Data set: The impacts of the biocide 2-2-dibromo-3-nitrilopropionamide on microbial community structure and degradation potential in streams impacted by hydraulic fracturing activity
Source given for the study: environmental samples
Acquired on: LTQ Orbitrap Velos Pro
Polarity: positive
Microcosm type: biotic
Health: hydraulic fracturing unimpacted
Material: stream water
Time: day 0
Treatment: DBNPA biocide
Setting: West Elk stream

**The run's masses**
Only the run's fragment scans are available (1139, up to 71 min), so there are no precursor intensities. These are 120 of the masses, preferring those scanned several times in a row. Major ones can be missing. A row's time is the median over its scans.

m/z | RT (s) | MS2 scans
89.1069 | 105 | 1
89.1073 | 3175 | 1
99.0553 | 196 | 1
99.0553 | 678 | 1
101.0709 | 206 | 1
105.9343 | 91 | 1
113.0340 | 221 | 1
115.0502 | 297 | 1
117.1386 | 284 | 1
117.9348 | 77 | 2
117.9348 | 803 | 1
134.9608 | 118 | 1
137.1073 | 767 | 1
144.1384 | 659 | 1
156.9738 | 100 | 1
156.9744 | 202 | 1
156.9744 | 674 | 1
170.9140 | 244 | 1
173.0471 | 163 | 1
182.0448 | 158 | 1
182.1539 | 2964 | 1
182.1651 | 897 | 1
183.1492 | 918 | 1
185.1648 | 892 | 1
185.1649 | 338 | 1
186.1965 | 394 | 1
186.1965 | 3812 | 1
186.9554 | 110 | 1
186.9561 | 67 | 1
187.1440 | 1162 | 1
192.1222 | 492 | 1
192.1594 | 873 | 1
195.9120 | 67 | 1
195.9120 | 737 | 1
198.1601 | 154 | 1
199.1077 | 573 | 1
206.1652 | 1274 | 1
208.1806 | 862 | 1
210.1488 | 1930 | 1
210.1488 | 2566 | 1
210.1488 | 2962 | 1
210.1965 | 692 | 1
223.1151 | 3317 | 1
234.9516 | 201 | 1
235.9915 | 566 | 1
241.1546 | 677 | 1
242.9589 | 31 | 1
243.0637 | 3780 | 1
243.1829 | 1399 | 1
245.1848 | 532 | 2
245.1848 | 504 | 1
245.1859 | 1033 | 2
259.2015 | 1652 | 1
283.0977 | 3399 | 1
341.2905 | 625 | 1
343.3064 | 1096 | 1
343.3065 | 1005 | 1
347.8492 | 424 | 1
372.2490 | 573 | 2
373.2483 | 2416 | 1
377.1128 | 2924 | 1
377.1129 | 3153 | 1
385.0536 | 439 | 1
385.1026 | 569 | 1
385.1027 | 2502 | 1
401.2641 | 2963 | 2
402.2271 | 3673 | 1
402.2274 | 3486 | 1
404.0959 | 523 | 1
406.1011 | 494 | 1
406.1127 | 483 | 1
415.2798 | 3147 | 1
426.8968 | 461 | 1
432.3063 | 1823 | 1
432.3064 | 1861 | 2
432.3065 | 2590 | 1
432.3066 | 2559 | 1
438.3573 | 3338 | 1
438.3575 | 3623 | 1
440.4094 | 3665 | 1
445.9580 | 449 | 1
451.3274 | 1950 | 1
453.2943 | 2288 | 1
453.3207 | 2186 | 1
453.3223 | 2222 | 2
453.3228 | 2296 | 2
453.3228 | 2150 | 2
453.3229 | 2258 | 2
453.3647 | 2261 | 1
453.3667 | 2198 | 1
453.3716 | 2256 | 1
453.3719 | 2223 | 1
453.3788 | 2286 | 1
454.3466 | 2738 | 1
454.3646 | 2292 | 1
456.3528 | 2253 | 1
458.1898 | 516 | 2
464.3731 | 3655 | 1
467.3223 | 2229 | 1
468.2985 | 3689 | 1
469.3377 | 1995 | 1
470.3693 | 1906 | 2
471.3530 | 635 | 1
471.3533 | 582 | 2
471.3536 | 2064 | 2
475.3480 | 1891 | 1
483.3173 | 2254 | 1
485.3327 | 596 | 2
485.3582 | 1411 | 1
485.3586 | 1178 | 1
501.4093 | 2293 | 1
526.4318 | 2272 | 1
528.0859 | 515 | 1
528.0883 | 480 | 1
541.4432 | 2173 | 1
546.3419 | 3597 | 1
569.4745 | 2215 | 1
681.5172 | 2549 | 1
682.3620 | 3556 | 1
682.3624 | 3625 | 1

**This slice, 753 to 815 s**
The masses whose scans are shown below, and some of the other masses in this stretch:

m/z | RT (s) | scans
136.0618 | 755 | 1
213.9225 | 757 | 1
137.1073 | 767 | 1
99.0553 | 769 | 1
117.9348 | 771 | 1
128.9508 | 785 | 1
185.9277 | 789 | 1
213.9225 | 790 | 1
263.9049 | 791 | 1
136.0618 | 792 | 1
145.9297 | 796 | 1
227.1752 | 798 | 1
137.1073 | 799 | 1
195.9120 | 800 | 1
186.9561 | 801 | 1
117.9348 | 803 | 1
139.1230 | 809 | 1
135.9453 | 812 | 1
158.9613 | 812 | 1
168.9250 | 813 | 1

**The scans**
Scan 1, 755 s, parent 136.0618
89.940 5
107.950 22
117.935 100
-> Ion formula probably C5H6N5+. Some main peaks are unassigned, so the spectrum may be mixed.

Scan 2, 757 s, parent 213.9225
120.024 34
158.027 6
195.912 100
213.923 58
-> C5H3Cl3NO2+; most likely C5H2Cl3NO2 as [M+H]+. No structure assigned.
Peak formulas, by exact mass: 195.912 = C5HCl3NO+ (loss of H2O); 213.923 = C5H3Cl3NO2+ precursor
Candidates for C5H2Cl3NO2 [M+H]+, with the chance of each: 3,4,5-trichloro-1H-pyrrole-2-carboxylic acid, O=C(O)c1[nH]c(Cl)c(Cl)c1Cl, p=0.29; 1,4,5-trichloropyrrole-2-carboxylic acid, O=C(O)c1cc(Cl)c(Cl)n1Cl, p=0.04; O=C(O)c1c(Cl)[nH]c(Cl)c1Cl (in silico), p=0.03; something else, p=0.64

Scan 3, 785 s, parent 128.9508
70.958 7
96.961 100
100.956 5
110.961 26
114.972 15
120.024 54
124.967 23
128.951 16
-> Likely inorganic or metal-containing ion.

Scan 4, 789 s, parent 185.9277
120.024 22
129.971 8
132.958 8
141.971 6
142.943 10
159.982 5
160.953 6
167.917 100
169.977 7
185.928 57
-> Likely inorganic or metal-containing ion.

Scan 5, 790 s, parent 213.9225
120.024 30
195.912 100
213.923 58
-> C5H3Cl3NO2+; most likely C5H2Cl3NO2 as [M+H]+. No structure assigned.
Peak formulas, by exact mass: 195.912 = C5HCl3NO+ (loss of H2O); 213.923 = C5H3Cl3NO2+ precursor
Candidates for C5H2Cl3NO2 [M+H]+, with the chance of each: 3,4,5-trichloro-1H-pyrrole-2-carboxylic acid, O=C(O)c1[nH]c(Cl)c(Cl)c1Cl, p=0.29; 1,4,5-trichloropyrrole-2-carboxylic acid, O=C(O)c1cc(Cl)c(Cl)n1Cl, p=0.04; O=C(O)c1c(Cl)[nH]c(Cl)c1Cl (in silico), p=0.03; something else, p=0.64

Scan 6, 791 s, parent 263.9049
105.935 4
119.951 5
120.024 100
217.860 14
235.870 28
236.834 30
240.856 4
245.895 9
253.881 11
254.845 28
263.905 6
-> Likely inorganic or metal-containing ion.

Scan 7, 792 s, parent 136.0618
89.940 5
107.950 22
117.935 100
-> Ion formula probably C5H6N5+. Some main peaks are unassigned, so the spectrum may be mixed.

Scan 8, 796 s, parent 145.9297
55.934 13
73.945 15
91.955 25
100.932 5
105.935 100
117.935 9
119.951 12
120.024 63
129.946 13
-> Likely inorganic or metal-containing ion.

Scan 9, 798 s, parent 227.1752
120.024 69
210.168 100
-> Ion formula probably C12H23N2O2+. A better scan would help confirm this. Some main peaks are unassigned, so the spectrum may be mixed.

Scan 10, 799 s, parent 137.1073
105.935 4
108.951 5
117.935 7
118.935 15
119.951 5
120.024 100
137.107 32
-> Ion formula probably C8H13N2+. This ion alone may not settle the call. Some main peaks are unassigned, so the spectrum may be mixed.

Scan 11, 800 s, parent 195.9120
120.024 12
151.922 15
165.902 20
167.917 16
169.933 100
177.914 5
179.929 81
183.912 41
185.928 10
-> Likely inorganic or metal-containing ion.

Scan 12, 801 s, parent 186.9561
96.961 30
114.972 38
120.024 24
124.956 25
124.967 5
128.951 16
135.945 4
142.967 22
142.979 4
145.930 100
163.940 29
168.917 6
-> Likely inorganic or metal-containing ion.

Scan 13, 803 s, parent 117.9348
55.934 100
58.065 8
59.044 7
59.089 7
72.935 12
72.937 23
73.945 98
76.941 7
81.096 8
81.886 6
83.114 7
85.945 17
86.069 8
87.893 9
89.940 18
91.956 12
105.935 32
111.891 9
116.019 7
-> Likely inorganic or metal-containing ion.

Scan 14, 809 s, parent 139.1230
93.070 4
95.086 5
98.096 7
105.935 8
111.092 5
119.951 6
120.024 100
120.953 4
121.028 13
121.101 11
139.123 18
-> Ion formula probably C8H15N2+. Some main peaks are unassigned, so the spectrum may be mixed.

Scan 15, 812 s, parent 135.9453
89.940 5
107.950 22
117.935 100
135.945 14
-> Likely inorganic or metal-containing ion.

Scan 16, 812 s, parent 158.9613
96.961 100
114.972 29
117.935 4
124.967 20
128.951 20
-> Likely salt cluster ion.

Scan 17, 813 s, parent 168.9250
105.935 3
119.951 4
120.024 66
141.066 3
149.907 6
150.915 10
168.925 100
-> Likely inorganic or metal-containing ion. A better scan would help confirm this.

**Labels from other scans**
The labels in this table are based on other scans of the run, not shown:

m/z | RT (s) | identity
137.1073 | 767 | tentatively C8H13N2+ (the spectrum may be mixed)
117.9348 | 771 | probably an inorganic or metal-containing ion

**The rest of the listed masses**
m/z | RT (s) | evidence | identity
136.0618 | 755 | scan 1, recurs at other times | tentatively C5H6N5+ (the spectrum may be mixed) (perhaps background, or a peak's tail)
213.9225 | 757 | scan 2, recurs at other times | probably C5H2Cl3NO2 [M+H]+ (perhaps background, or a peak's tail)
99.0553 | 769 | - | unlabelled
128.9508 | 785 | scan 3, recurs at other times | probably an inorganic or metal-containing ion (perhaps background, or a peak's tail)
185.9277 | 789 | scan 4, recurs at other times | probably an inorganic or metal-containing ion (perhaps background, or a peak's tail)
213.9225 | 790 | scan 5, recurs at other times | probably C5H2Cl3NO2 [M+H]+ (perhaps background, or a peak's tail)
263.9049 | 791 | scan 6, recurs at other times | probably an inorganic or metal-containing ion (perhaps background, or a peak's tail)
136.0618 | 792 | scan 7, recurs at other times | tentatively C5H6N5+ (the spectrum may be mixed) (perhaps background, or a peak's tail)
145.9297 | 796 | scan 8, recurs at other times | probably an inorganic or metal-containing ion (perhaps background, or a peak's tail)
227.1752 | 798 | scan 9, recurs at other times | tentatively C12H23N2O2+ (the spectrum may be mixed) (perhaps background, or a peak's tail)
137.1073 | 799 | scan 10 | tentatively C8H13N2+ (the spectrum may be mixed)
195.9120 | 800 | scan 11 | probably an inorganic or metal-containing ion
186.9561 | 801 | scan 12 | probably an inorganic or metal-containing ion
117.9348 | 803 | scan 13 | probably an inorganic or metal-containing ion
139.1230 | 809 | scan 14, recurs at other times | tentatively C8H15N2+ (the spectrum may be mixed) (perhaps background, or a peak's tail)
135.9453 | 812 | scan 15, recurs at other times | probably an inorganic or metal-containing ion (perhaps background, or a peak's tail)
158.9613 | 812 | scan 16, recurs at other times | probably a salt cluster ion (perhaps background, or a peak's tail)
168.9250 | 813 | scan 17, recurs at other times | probably an inorganic or metal-containing ion (perhaps background, or a peak's tail)